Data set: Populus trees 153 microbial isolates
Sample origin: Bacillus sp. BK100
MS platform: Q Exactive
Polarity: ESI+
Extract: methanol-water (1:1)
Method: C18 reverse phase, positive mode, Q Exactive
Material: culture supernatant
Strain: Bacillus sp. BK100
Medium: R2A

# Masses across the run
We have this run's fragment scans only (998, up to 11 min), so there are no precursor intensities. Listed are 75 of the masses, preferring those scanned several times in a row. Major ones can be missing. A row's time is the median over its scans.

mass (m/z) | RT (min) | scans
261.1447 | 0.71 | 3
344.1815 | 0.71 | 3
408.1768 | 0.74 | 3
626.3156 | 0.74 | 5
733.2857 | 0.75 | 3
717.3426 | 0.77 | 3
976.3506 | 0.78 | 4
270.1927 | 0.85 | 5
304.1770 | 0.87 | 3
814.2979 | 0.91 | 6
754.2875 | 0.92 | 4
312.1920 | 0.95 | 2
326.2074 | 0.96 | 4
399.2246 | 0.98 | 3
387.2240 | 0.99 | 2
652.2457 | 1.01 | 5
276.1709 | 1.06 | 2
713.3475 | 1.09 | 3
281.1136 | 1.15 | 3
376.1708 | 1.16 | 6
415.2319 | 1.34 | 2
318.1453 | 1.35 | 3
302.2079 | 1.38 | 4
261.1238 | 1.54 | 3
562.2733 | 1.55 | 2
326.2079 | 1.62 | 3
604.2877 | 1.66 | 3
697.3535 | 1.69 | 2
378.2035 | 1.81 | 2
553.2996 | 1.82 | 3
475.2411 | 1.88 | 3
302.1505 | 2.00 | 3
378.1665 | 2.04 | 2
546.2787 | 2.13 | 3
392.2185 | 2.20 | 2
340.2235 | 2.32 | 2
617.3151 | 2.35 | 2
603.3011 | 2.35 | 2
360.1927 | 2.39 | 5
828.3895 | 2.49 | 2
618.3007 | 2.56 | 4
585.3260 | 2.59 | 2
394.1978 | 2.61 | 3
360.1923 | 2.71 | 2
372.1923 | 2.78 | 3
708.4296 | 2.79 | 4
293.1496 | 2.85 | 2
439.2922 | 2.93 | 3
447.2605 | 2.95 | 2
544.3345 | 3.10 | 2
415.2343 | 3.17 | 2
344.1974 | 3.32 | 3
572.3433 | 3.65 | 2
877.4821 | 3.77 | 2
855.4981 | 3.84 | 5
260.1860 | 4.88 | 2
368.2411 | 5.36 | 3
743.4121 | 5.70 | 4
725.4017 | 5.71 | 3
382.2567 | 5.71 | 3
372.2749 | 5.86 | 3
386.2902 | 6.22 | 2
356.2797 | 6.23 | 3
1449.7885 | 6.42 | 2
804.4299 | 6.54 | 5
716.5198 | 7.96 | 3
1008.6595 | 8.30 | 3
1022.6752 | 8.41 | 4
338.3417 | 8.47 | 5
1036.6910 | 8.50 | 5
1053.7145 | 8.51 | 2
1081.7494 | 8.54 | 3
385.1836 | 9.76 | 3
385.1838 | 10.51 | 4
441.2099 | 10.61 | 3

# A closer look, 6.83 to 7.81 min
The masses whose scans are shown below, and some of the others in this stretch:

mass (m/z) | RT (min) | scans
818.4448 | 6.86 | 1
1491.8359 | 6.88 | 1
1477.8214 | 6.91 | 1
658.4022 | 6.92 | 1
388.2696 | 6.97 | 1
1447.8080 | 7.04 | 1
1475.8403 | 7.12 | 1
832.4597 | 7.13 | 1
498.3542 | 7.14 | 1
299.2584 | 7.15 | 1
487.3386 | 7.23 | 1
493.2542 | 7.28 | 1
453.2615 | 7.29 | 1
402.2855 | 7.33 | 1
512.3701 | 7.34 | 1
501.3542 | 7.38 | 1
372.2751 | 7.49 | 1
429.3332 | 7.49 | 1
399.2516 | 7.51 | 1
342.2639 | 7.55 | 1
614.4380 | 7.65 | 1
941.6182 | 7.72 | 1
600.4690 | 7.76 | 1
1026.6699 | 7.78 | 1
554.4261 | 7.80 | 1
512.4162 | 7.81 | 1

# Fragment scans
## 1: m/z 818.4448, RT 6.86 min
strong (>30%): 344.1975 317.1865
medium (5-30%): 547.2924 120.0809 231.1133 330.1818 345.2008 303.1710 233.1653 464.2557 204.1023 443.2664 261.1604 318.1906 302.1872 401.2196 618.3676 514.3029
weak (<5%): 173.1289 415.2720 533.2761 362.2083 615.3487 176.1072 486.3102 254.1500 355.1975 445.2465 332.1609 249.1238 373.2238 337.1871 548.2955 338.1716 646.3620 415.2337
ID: Ion C43H60N7O9+, likely [M+H]+ of C43H59N7O9; structure open. Likely class: Carboxylic acids and derivatives.
Peak formulas, by exact mass: 443.2664 C24H35N4O4+ | 401.2196 C21H29N4O4+ | 344.1975 C19H26N3O3+ | 330.1818 C18H24N3O3+ | 317.1865 C18H25N2O3+ | 303.1710 C17H23N2O3+ | 302.1872 C17H24N3O2+ | 261.1604 C15H21N2O2+ | 233.1653 C14H21N2O+ | 231.1133 C13H15N2O2+ | 204.1023 C12H14NO2+ | 173.1289 C8H17N2O2+

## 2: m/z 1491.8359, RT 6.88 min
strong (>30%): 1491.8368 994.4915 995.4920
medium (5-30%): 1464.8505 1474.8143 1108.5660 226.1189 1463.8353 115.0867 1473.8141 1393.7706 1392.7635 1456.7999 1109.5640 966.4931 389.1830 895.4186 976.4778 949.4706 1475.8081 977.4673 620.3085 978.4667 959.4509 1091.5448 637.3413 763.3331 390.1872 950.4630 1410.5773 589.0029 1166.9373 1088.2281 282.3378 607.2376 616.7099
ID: [M+H]+ of C74H114N12O20; a weak lead is Plipastatin B 1, CCCCCCCCCCCCCC(O)CC(=O)NC(CCC(=O)O)C(=O)NC(CCCN)C(=O)NC1Cc2ccc(cc2)OC(=O)C(C(C)CC)NC(=O)C(Cc2ccc(O)cc2)NC(=O)C(CCC(N)=O)NC(=O)C2CCCN2C(=O)C(C(C)C)NC(=O)C(CCC(=O)O)NC(=O)C(C(C)O)NC1=O or something close to it. Likely class: Peptidomimetics.
Peak formulas, by exact mass: 1491.8368 precursor | 1475.8081 C73H111N12O20+ | 1474.8143 C74H112N11O20+ | 1456.7999 C74H110N11O19+ | 1393.7706 C73H105N10O17+ | 1392.7635 C69H106N11O19+ | 390.1872 C16H28N3O8+ | 226.1189 C10H16N3O3+ | 115.0867 C5H11N2O+

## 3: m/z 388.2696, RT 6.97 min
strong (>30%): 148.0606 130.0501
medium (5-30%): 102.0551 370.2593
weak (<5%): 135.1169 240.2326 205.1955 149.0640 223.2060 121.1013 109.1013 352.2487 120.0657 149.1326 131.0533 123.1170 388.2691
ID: Ion C20H38NO6+, likely [M+H]+ of C20H37NO6; structure open. Likely class: Carboxylic acids and derivatives.
Peak formulas, by exact mass: 388.2691 precursor | 370.2593 C20H36NO5+ | 240.2326 C15H30NO+ | 205.1955 C15H25+ | 148.0606 C5H10NO4+ | 135.1169 C10H15+ | 130.0501 C5H8NO3+ | 102.0551 C4H8NO2+

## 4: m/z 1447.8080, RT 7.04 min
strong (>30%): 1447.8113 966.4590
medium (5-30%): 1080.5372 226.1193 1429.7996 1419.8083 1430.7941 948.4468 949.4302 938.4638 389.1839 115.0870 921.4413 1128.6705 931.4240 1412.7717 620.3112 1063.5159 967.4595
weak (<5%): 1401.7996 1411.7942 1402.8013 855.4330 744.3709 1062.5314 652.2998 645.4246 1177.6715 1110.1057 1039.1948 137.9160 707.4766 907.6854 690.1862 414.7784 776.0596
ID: The ion is C72H111N12O19+. Likely class: Peptidomimetics.
Chance of each structure for C72H110N12O19 [M+H]+: SNA-60-367-14, CCCCCCCCCCCCCCCC(=O)NC(CCC(=O)O)C(=O)NC(CCCN)C(=O)NC1Cc2ccc(cc2)OC(=O)C(C(C)CC)NC(=O)C(Cc2ccc(O)cc2)NC(=O)C(CCC(N)=O)NC(=O)C2CCCN2C(=O)C(C)NC(=O)C(CCC(=O)O)NC(=O)C(C(C)O)NC1=O, p=20% | something else, p=80%
Peak formulas, by exact mass: 1447.8113 precursor | 1429.7996 C72H109N12O18+ | 1412.7717 C72H106N11O18+ | 389.1839 C20H21N8O+ | 226.1193 C10H16N3O3+ | 115.0870 C5H11N2O+

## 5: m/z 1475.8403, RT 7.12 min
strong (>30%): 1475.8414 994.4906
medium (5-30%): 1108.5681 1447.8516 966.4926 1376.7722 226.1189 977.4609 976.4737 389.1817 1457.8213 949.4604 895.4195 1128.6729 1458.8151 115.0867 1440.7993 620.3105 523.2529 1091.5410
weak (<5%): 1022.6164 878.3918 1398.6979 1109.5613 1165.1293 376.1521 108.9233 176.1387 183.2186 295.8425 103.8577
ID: [M+H]+ of C74H114N12O19; a weak lead is SNA-60-367-18, CCCCCCCCCCCCCCCC(=O)NC(CCC(=O)O)C(=O)NC(CCCN)C(=O)NC1Cc2ccc(cc2)OC(=O)C(C(C)CC)N=C(O)C(Cc2ccc(O)cc2)N=C(O)C(CCC(N)=O)N=C(O)C2CCCN2C(=O)C(C(C)C)N=C(O)C(CCC(=O)O)N=C(O)C(C(C)O)N=C1O or something close to it. Likely class: Peptidomimetics.
Chance of each structure for C74H114N12O19 [M+H]+: SNA-60-367-18, CCCCCCCCCCCCCCCC(=O)NC(CCC(=O)O)C(=O)NC(CCCN)C(=O)NC1Cc2ccc(cc2)OC(=O)C(C(C)CC)N=C(O)C(Cc2ccc(O)cc2)N=C(O)C(CCC(N)=O)N=C(O)C2CCCN2C(=O)C(C(C)C)N=C(O)C(CCC(=O)O)N=C(O)C(C(C)O)N=C1O, p=19% | SNA-60-367-17, CCC(C)C1N=C(O)C(Cc2ccc(O)cc2)N=C(O)C(CCC(N)=O)N=C(O)C2CCCN2C(=O)C(C(C)C)N=C(O)C(CCC(=O)O)N=C(O)C(C(C)O)N=C(O)C(NC(=O)C(CCCN)NC(=O)C(CCC(=O)O)NC(=O)CCCCCCCCCCCCC(C)C)Cc2ccc(cc2)OC1=O, p=11% | something else, p=70%
Peak formulas, by exact mass: 1475.8414 precursor | 1458.8151 C74H112N11O19+ | 1440.7993 C74H110N11O18+ | 1376.7722 C69H106N11O18+ | 376.1521 C19H18N7O2+ | 226.1189 C10H16N3O3+ | 176.1387 C7H18N3O2+ | 115.0867 C5H11N2O+

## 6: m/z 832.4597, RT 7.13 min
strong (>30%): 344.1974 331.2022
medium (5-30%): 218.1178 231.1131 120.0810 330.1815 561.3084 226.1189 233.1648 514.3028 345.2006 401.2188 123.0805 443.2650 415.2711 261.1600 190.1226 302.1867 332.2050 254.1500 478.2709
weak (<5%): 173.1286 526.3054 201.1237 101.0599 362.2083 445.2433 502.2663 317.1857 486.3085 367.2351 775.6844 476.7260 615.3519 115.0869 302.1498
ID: Low-mass fragments fit 123.0805 C8H11O+.

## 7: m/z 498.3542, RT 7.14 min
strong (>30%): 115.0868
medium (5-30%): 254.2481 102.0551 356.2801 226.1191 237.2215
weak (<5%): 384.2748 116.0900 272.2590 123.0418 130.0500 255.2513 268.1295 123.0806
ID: Ion C26H48N3O6+, likely [M+H]+ of C26H47N3O6; structure open.
Peak formulas, by exact mass: 384.2748 C21H38NO5+ | 356.2801 C20H38NO4+ | 254.2481 C16H32NO+ | 237.2215 C16H29O+ | 226.1191 C10H16N3O3+ | 115.0868 C5H11N2O+ | 102.0551 C4H8NO2+

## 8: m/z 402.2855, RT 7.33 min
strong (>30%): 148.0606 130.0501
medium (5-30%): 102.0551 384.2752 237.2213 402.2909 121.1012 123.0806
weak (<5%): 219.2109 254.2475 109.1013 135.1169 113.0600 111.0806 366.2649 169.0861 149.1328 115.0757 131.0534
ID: Ion C21H40NO6+, likely [M+H]+ of C21H39NO6; structure open. Likely class: Carboxylic acids and derivatives.
Chance of each structure for C21H39NO6 [M+H]+: 3-hydroxyhexadecanoyl glutamic acid, CCCCCCCCCCCCCC(O)CC(=O)NC(CCC(=O)O)C(=O)O (in silico), p=11% | 2-(16-hydroxyhexadecanoylamino)pentanedioic acid, O=C(O)CCC(NC(=O)CCCCCCCCCCCCCCCO)C(=O)O, p=9% | something else, p=80%
Peak formulas, by exact mass: 384.2752 C21H38NO5+ | 254.2475 C16H32NO+ | 237.2213 C16H29O+ | 219.2109 C16H27+ | 148.0606 C5H10NO4+ | 130.0501 C5H8NO3+ | 123.0806 C8H11O+ | 121.1012 C9H13+ | 102.0551 C4H8NO2+

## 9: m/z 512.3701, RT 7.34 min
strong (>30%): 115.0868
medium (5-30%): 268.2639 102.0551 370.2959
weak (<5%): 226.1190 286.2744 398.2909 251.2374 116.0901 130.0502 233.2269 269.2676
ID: Ion C27H50N3O6+, likely [M+H]+ of C27H49N3O6; structure open. Likely class: Carboxylic acids and derivatives.
Chance of each structure for C27H49N3O6 [M+H]+: CCCCCCCCCCCCCCC(O)CC(=O)NC(CCC(=O)O)C(=O)N1CCCC1C(N)=O (in silico), p=6% | CCCCCCCCCCCCCCC(O)CC(=O)NC(CCC(=O)O)C(=O)NC1CCCNC1=O (in silico), p=4% | something else, p=90%
Peak formulas, by exact mass: 370.2959 C21H40NO4+ | 268.2639 C17H34NO+ | 226.1190 C10H16N3O3+ | 115.0868 C5H11N2O+ | 102.0551 C4H8NO2+

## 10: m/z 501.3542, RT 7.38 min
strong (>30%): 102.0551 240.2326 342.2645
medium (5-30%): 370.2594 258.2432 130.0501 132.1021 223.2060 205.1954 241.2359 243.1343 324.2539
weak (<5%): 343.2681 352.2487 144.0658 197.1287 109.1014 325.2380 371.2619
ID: Ion C26H49N2O7+, likely [M+H]+ of C26H48N2O7; structure open. Likely class: Carboxylic acids and derivatives.
Peak formulas, by exact mass: 370.2594 C20H36NO5+ | 342.2645 C19H36NO4+ | 324.2539 C19H34NO3+ | 258.2432 C15H32NO2+ | 243.1343 C11H19N2O4+ | 240.2326 C15H30NO+ | 223.2060 C15H27O+ | 205.1954 C15H25+ | 132.1021 C6H14NO2+ | 130.0501 C5H8NO3+ | 102.0551 C4H8NO2+

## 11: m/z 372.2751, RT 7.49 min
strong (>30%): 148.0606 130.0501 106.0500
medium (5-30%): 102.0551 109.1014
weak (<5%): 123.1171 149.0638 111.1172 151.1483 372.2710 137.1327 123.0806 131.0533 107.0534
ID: [M+H]+ of C20H37NO5; a weak lead is 2-(pentadecanoylamino)pentanedioic acid, CCCCCCCCCCCCCCC(=O)NC(CCC(=O)O)C(=O)O or something close to it. This structure is predicted, not taken from a compound database. Likely class: Carboxylic acids and derivatives.
Peak formulas, by exact mass: 372.2710 precursor | 148.0606 C5H10NO4+ | 130.0501 C5H8NO3+ | 109.1014 C8H13+ | 106.0500 C3H8NO3+ | 102.0551 C4H8NO2+

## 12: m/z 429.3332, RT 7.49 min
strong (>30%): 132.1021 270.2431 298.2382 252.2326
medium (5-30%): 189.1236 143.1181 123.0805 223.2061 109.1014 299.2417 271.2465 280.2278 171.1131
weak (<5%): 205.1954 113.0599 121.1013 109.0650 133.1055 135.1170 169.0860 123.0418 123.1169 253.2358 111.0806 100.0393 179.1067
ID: Ion C23H45N2O5+, likely [M+H]+ of C23H44N2O5; structure open. Likely class: Carboxylic acids and derivatives.
Peak formulas, by exact mass: 298.2382 C17H32NO3+ | 280.2278 C17H30NO2+ | 270.2431 C16H32NO2+ | 252.2326 C16H30NO+ | 223.2061 C15H27O+ | 205.1954 C15H25+ | 189.1236 C8H17N2O3+ | 171.1131 C8H15N2O2+ | 143.1181 C7H15N2O+ | 132.1021 C6H14NO2+ | 123.0805 C8H11O+ | 121.1013 C9H13+ | 113.0599 C6H9O2+ | 109.1014 C8H13+

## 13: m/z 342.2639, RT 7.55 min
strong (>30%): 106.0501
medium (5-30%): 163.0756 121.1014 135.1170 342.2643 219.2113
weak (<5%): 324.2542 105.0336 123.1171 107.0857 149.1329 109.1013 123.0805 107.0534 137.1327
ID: Tentative composition C19H36NO4+. Another ion of the same compound would help confirm this.
Peak formulas, by exact mass: 342.2643 precursor | 324.2542 C19H34NO3+ | 219.2113 C16H27+ | 163.0756 C10H11O2+ | 135.1170 C10H15+ | 121.1014 C9H13+ | 106.0501 C3H8NO3+

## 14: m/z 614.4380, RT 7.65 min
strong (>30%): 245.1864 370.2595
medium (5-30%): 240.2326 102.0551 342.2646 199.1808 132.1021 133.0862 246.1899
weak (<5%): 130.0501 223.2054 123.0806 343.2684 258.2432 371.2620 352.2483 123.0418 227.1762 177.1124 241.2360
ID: Ion C32H60N3O8+, likely [M+H]+ of C32H59N3O8; structure open.
Peak formulas, by exact mass: 370.2595 C20H36NO5+ | 342.2646 C19H36NO4+ | 245.1864 C12H25N2O3+ | 240.2326 C15H30NO+ | 223.2054 C15H27O+ | 199.1808 C11H23N2O+ | 132.1021 C6H14NO2+ | 130.0501 C5H8NO3+ | 102.0551 C4H8NO2+

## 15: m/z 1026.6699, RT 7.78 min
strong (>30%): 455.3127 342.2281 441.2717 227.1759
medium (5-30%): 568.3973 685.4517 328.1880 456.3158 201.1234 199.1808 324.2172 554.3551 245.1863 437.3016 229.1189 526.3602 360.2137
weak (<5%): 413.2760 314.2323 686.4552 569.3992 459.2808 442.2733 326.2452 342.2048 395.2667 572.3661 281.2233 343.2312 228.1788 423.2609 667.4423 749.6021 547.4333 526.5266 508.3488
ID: [M+H]+ of C51H91N7O14; a weak lead is CC(C)CCCCCCCC(O)CC(=O)NC(CCC(=O)O)C(=O)NC(CC(C)C)C(=O)NC(CC(C)C)C(=O)NC(C(=O)NC(CC(=O)O)C(=O)NC(CC(C)C)C(=O)NC(CC(C)C)C(=O)O)C(C)C or something close to it. Likely class: Carboxylic acids and derivatives.
Chance of each structure for C51H91N7O14 [M+H]+: CC(C)CCCCCCCC(O)CC(=O)NC(CCC(=O)O)C(=O)NC(CC(C)C)C(=O)NC(CC(C)C)C(=O)NC(C(=O)NC(CC(=O)O)C(=O)NC(CC(C)C)C(=O)NC(CC(C)C)C(=O)O)C(C)C, p=31% | something else, p=69%
Peak formulas, by exact mass: 441.2717 C21H37N4O6+ | 324.2172 C18H30NO4+ | 314.2323 C17H32NO4+ | 245.1863 C12H25N2O3+ | 229.1189 C10H17N2O4+ | 227.1759 C12H23N2O2+ | 201.1234 C9H17N2O3+ | 199.1808 C11H23N2O+

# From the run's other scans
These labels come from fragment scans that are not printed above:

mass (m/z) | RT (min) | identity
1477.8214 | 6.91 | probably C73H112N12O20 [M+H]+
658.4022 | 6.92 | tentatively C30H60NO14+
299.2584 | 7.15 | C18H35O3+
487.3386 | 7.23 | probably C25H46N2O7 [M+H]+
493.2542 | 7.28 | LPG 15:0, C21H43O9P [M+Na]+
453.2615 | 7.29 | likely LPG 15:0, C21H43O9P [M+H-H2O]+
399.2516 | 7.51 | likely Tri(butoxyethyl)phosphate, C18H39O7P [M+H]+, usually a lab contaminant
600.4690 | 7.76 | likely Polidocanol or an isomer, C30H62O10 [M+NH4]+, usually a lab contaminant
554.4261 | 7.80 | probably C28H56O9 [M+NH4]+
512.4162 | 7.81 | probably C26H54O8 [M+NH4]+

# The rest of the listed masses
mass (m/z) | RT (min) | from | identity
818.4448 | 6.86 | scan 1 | probably C43H59N7O9 [M+H]+
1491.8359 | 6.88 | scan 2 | tentatively Plipastatin B 1 or an isomer, C74H114N12O20 [M+H]+
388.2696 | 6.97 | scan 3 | probably C20H37NO6 [M+H]+
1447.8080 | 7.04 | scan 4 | C72H111N12O19+
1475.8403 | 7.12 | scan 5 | tentatively SNA-60-367-18 or an isomer, C74H114N12O19 [M+H]+
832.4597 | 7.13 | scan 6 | unassigned
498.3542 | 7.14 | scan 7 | probably C26H47N3O6 [M+H]+
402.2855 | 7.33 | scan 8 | probably C21H39NO6 [M+H]+
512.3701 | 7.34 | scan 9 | probably C27H49N3O6 [M+H]+
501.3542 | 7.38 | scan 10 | probably C26H48N2O7 [M+H]+
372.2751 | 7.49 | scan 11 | tentatively 2-(pentadecanoylamino)pentanedioic acid or an isomer, C20H37NO5 [M+H]+
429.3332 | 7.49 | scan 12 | probably C23H44N2O5 [M+H]+
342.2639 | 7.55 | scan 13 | tentatively C19H36NO4+
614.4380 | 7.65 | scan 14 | probably C32H59N3O8 [M+H]+
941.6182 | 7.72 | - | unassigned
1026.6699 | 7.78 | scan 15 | tentatively CC(C)CCCCCCCC(O)CC(=O)NC(CCC(=O)O)C(=O)NC(CC(C)C)C(=O)NC(CC(C)C)C(=O)NC(C(=O)NC(CC(=O)O)C(=O)NC(CC(C)C)C(=O)NC(CC(C)C)C(=O)O)C(C)C or an isomer, C51H91N7O14 [M+H]+